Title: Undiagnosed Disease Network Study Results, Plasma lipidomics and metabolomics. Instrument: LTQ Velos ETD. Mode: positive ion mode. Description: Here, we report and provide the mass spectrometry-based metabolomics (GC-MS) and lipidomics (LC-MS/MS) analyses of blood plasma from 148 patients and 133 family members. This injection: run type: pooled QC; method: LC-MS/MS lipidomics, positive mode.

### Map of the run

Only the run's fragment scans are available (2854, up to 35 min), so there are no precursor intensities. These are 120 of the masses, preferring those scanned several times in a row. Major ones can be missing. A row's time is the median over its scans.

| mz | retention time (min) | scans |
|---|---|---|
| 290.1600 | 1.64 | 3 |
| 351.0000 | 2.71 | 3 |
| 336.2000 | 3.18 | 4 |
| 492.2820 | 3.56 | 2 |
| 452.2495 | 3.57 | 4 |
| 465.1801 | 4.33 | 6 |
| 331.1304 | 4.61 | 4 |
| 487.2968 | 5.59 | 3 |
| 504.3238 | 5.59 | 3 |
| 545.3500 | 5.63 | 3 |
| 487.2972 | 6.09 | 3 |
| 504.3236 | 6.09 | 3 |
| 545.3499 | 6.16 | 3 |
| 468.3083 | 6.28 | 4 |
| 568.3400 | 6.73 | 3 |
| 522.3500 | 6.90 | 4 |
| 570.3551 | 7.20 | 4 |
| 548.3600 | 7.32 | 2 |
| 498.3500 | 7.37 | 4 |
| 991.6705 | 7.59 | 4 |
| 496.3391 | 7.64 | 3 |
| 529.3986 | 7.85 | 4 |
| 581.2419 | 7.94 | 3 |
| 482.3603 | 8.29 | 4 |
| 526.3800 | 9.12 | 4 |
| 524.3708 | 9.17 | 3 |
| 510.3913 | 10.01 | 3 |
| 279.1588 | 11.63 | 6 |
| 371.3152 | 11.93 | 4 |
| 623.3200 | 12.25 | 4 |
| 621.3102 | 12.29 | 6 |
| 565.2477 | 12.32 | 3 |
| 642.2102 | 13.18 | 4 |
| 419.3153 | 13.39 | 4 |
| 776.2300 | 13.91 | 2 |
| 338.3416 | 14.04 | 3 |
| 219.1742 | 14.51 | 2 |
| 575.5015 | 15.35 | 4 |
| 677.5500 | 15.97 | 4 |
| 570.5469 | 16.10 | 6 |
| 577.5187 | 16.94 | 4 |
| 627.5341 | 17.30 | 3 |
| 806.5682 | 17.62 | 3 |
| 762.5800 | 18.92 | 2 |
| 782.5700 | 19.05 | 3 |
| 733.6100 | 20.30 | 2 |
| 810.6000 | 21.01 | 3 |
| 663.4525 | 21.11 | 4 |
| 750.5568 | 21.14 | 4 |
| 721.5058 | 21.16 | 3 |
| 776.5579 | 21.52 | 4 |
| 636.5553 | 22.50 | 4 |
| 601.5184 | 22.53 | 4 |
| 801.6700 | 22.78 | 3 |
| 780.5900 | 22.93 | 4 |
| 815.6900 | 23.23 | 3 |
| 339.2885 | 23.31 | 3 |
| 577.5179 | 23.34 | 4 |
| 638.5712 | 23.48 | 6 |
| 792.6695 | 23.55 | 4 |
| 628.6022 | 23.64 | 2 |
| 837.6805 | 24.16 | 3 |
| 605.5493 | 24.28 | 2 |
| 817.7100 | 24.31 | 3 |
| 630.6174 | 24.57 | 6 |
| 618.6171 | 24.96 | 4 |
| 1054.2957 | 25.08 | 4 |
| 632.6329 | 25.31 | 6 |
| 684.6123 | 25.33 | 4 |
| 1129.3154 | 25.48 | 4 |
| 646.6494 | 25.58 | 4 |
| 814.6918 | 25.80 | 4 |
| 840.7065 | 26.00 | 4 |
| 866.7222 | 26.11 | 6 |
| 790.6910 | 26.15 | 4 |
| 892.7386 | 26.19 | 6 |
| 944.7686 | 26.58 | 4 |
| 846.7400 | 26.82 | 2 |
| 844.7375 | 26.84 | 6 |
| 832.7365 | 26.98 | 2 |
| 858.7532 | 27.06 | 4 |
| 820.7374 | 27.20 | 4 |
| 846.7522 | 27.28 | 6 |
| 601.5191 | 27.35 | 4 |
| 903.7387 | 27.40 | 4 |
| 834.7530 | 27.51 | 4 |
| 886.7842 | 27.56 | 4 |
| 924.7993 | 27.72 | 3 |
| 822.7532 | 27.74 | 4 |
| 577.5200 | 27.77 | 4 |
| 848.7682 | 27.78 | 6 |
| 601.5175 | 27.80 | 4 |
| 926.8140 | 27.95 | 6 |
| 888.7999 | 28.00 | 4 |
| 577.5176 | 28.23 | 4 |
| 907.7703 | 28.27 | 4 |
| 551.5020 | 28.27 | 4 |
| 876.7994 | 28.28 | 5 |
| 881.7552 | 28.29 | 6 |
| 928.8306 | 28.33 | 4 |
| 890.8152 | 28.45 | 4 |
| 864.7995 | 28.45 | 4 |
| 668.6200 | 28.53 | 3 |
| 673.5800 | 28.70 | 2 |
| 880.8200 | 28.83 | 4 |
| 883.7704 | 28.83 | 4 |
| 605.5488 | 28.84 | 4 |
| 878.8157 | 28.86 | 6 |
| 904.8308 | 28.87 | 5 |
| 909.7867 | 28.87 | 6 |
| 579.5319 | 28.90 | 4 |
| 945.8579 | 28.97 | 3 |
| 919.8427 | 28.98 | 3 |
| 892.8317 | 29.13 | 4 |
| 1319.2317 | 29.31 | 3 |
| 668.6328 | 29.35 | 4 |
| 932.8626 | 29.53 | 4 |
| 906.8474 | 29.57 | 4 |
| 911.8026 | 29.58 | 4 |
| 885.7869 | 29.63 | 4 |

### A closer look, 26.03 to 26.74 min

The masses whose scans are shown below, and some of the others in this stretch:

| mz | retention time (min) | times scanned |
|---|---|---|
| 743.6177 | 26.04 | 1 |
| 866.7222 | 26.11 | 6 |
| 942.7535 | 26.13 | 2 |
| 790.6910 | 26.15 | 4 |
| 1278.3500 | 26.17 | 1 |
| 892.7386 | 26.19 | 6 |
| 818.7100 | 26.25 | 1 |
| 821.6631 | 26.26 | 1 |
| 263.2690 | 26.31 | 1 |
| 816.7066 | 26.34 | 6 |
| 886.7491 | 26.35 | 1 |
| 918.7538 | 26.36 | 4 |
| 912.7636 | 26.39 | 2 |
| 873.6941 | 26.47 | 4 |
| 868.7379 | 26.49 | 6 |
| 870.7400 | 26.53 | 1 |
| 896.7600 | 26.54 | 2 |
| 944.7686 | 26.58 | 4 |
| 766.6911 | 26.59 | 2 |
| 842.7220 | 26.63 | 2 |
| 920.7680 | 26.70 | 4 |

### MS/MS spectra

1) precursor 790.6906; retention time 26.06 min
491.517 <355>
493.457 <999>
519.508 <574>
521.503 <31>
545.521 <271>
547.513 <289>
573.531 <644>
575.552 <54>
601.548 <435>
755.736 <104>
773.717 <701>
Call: Composition C49H92NO6+; not identified further. This scan alone may not settle the call.

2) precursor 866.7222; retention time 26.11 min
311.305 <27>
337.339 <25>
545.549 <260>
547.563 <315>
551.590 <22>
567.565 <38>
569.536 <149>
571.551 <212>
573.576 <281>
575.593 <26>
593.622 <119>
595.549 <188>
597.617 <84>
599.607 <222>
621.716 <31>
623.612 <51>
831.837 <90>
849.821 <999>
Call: Best ion formula, uncertain: C55H96NO6+.

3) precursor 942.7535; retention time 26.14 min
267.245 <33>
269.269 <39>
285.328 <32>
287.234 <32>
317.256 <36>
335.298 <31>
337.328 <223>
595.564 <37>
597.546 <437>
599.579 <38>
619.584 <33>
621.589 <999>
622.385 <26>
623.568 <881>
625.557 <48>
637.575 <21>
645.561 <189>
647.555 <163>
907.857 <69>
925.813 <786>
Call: Best ion formula, uncertain: C61H100NO6+. This scan alone may not settle the call.

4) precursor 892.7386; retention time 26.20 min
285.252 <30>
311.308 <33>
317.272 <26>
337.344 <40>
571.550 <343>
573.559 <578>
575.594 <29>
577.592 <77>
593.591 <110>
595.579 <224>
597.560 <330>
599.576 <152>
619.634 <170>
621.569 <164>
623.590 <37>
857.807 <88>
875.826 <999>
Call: Best ion formula, uncertain: C57H98NO6+.
Peak formulas, by exact mass:
- 599.576 C41H75O2+
- 597.560 C41H73O2+
- 595.579 C42H75O+
- 593.591 C42H75N+•
- 577.592 C39H77O2+
- 573.559 C39H73O2+

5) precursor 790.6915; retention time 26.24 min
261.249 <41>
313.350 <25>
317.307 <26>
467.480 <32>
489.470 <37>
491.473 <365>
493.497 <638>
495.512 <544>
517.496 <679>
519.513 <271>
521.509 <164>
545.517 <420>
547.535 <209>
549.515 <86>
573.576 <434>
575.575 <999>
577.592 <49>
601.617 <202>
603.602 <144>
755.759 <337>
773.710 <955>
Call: Best ion formula, uncertain: C49H92NO6+.
Peak formulas, by exact mass:
- 577.592 C39H77O2+
- 575.575 C39H75O2+
- 545.517 C36H67NO2+•
- 519.513 C35H67O2+
- 517.496 C35H65O2+
- 495.512 C33H67O2+
- 493.497 C33H65O2+

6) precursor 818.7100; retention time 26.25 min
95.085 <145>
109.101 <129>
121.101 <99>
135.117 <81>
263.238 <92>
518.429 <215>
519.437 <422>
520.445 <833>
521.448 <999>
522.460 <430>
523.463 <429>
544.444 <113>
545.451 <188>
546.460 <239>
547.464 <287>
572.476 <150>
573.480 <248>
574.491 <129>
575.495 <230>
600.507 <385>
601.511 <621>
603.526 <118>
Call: Low-mass fragments fit 135.117 C10H15+, 121.101 C9H13+, 109.101 C8H13+, 95.085 C7H11+.

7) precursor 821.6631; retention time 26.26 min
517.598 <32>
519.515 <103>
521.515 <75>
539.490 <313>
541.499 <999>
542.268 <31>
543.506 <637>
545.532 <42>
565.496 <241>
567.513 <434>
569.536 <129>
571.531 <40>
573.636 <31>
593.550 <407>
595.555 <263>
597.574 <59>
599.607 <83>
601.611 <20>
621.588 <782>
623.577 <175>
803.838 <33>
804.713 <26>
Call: Best ion formula, uncertain: C51H90NaO6+.
Peak formulas, by exact mass:
- 623.577 C43H75O2+
- 541.499 C37H65O2+
- 519.515 C35H67O2+

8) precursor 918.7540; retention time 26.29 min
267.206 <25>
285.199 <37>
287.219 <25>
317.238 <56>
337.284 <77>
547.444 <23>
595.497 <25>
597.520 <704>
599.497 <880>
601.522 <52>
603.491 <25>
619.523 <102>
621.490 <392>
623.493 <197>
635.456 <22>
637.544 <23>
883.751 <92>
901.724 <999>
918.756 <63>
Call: Composition C59H100NO6+; not identified further.

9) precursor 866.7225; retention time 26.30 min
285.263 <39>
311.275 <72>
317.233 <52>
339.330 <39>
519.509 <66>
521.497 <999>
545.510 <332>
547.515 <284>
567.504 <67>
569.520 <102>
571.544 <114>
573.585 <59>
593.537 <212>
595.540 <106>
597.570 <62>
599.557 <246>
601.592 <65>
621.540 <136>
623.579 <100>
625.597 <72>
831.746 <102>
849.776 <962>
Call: Best ion formula, uncertain: C55H96NO6+. Likely class: Glycerolipids.
Peak formulas, by exact mass:
- 601.592 C41H77O2+
- 599.557 C44H71+
- 571.544 C39H71O2+
- 545.510 C40H65+
- 521.497 C37H63N+•
- 317.233 C17H33O5+

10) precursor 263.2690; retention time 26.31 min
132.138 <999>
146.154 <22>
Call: Best ion formula, uncertain: C14H35N2O2+.
Peak formulas, by exact mass:
- 132.138 C7H18NO+

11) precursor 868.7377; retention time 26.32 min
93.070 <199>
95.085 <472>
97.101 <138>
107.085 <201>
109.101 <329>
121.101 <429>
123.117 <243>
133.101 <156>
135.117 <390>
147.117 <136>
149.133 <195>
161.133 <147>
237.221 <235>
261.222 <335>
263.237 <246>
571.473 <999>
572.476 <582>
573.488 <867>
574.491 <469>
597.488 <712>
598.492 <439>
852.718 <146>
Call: triacylglycerol; TG 52:6; C55H94O6; [M+NH4]+. Only the total of carbons and double bonds is known.
Peak formulas, by exact mass:
- 852.718 C55H96O6+•
- 597.488 C39H65O4+
- 573.488 C37H65O4+
- 571.473 C37H63O4+
- 263.237 C18H31O+
- 261.222 C18H29O+
- 237.221 C16H29O+
- 161.133 C12H17+
- 149.133 C11H17+
- 147.117 C11H15+
- 135.117 C10H15+
- 133.101 C10H13+
- 123.117 C9H15+
- 121.101 C9H13+
- 109.101 C8H13+
- 107.085 C8H11+
- 97.101 C7H13+
- 95.085 C7H11+
- 93.070 C7H9+

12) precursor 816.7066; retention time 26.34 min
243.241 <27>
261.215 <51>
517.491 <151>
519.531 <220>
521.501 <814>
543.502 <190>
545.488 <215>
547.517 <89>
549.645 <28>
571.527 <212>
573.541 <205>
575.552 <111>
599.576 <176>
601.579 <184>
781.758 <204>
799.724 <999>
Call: Best ion formula, uncertain: C51H94NO6+.

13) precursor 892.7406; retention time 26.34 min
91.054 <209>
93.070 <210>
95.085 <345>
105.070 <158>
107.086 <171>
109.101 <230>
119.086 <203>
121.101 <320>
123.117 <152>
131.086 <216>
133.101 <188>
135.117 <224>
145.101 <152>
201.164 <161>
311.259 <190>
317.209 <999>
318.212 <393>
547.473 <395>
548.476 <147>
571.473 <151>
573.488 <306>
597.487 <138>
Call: Composition C57H98NO6+; not identified further.
Peak formulas, by exact mass:
- 597.487 C39H65O4+
- 573.488 C37H65O4+
- 571.473 C37H63O4+
- 547.473 C35H63O4+
- 311.259 C19H35O3+
- 201.164 C15H21+
- 145.101 C11H13+
- 135.117 C10H15+
- 133.101 C10H13+
- 131.086 C10H11+
- 123.117 C9H15+
- 121.101 C9H13+
- 119.086 C9H11+
- 109.101 C8H13+
- 107.086 C8H11+
- 105.070 C8H9+
- 95.085 C7H11+
- 93.070 C7H9+
- 91.054 C7H7+

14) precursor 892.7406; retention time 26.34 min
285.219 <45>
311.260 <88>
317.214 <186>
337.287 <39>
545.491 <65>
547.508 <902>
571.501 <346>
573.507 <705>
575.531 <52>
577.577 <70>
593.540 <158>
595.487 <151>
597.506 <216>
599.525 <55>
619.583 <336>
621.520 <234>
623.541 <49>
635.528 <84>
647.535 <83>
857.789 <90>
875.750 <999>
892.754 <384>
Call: Best ion formula, uncertain: C57H98NO6+. This scan alone may not settle the call.
Peak formulas, by exact mass:
- 623.541 C42H71O3+
- 619.583 C44H75O+
- 599.525 C36H71O6+
- 573.507 C34H69O6+
- 547.508 C36H67O3+
- 545.491 C36H65O3+
- 317.214 C23H27N+•

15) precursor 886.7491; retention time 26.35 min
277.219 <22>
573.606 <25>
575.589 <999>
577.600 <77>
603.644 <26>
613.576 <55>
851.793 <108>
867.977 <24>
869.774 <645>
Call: Best ion formula, uncertain: C55H100NO7+. This scan alone may not settle the call.

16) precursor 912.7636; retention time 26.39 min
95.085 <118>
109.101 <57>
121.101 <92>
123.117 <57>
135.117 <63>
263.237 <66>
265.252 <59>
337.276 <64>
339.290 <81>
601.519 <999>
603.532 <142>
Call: Best ion formula, uncertain: C57H102NO7+.
Peak formulas, by exact mass:
- 601.519 C39H69O4+
- 339.290 C21H39O3+
- 265.252 C18H33O+
- 263.237 C18H31O+
- 135.117 C10H15+
- 123.117 C9H15+
- 121.101 C9H13+
- 109.101 C8H13+
- 95.085 C7H11+

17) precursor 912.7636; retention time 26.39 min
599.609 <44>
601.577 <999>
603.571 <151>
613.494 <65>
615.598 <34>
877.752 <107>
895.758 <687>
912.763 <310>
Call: Best ion formula, uncertain: C57H102NO7+.
Peak formulas, by exact mass:
- 912.763 precursor
- 877.752 C57H99NO5+•
- 603.571 C40H75O3+
- 601.577 C37H77O5+

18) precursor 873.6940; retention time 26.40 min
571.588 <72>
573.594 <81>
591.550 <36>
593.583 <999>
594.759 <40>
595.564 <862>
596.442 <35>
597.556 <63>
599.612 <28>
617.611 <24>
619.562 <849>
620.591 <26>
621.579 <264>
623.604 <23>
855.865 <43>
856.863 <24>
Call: Comes out with scan 11, and together they fit one molecule, C55H94O6, as [M+NH4]+ there and [M+Na]+ here. The ion is then C55H94NaO6+.
Peak formulas, by exact mass:
- 619.562 C38H76NaO4+
- 597.556 C39H74NaO2+
- 595.564 C38H75O4+
- 573.594 C38H78NaO+

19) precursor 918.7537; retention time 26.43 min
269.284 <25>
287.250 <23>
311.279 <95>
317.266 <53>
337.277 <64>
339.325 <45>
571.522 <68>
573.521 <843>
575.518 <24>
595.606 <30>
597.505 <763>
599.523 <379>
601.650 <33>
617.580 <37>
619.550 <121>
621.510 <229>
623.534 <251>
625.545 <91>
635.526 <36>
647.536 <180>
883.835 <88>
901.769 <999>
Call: Best ion formula, uncertain: C59H100NO6+.

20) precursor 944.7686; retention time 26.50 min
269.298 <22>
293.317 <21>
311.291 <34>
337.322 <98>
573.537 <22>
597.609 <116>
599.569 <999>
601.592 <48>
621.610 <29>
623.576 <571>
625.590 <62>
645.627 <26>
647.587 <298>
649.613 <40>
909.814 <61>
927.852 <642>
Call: Best ion formula, uncertain: C61H102NO6+. This scan alone may not settle the call.

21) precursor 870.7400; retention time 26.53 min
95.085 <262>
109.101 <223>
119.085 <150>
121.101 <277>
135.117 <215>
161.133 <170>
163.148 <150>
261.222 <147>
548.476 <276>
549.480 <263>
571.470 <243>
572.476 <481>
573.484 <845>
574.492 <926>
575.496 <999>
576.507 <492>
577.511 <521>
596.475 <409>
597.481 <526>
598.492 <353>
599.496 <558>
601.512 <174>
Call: Low-mass fragments fit 163.148 C12H19+, 161.133 C12H17+, 135.117 C10H15+, 121.101 C9H13+, 119.085 C9H11+, 109.101 C8H13+, 95.085 C7H11+.

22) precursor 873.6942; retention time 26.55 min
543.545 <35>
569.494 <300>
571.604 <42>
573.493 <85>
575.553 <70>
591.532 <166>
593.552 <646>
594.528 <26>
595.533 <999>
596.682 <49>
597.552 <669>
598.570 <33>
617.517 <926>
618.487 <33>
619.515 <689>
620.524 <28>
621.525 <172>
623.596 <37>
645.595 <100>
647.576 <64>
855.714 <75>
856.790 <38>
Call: This mass peaks at the same time as that of scan 11, and together they fit one molecule, C55H94O6, as [M+NH4]+ there and [M+Na]+ here. So this ion is probably C55H94NaO6+.

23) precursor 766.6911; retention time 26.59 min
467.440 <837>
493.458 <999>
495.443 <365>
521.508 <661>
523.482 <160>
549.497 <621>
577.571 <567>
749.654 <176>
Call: Best ion formula, uncertain: C47H92NO6+.

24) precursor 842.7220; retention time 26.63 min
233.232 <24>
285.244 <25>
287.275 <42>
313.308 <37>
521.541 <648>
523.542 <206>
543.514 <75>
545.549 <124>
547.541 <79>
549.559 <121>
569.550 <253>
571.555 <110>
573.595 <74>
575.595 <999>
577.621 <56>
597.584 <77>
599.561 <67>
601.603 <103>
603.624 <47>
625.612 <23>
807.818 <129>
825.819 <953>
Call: Best ion formula, uncertain: C53H96NO6+.

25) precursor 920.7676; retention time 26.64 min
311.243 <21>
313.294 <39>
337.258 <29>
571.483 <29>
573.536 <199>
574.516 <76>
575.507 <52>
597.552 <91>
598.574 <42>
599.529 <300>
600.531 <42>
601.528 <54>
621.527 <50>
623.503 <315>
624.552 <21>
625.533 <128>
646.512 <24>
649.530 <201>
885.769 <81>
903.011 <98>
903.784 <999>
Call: Best ion formula, uncertain: C59H102NO6+.

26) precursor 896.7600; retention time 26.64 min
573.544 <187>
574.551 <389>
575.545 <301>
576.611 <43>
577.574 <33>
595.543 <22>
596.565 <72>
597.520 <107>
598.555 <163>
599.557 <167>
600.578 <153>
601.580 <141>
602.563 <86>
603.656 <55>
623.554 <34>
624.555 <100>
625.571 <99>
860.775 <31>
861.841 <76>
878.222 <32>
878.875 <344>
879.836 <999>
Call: Best ion formula, uncertain: C57H100NO6+. What was isolated is the M+2 isotope of that ion.

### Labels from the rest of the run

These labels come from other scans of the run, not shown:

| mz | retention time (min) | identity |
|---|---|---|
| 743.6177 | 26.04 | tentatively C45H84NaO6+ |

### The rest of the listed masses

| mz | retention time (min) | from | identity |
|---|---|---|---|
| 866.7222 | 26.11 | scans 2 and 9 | tentatively C55H96NO6+ |
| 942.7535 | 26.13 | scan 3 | tentatively C61H100NO6+ |
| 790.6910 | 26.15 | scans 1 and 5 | probably C49H92NO6+ |
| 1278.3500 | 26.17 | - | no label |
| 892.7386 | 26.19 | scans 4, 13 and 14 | tentatively C57H98NO6+ |
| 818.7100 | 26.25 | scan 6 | no label |
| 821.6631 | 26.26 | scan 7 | tentatively C51H90NaO6+ |
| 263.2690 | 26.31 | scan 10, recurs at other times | tentatively C14H35N2O2+ (perhaps background, or a peak's tail) |
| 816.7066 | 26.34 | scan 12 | tentatively C51H94NO6+ |
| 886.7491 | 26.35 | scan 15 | tentatively C55H100NO7+ |
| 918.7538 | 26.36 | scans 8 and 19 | probably C59H100NO6+ |
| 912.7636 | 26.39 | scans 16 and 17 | tentatively C57H102NO7+ |
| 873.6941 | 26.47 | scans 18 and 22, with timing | probably [M+Na]+ of the molecule that gives 868.7379 (TG 52:6) |
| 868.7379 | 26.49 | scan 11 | TG 52:6, C55H94O6 [M+NH4]+ |
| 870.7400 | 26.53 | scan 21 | no label |
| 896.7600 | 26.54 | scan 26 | perhaps an isotope peak of C57H100NO6+ |
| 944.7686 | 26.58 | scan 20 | tentatively C61H102NO6+ |
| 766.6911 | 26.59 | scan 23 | tentatively C47H92NO6+ |
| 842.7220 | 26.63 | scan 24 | tentatively C53H96NO6+ |
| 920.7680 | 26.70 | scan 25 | tentatively C59H102NO6+ |

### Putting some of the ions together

- At 26.49 min, 2 masses probably come from one molecule, TG 52:6 (C55H94O6): 868.7379 [M+NH4]+ and 873.6941 [M+Na]+.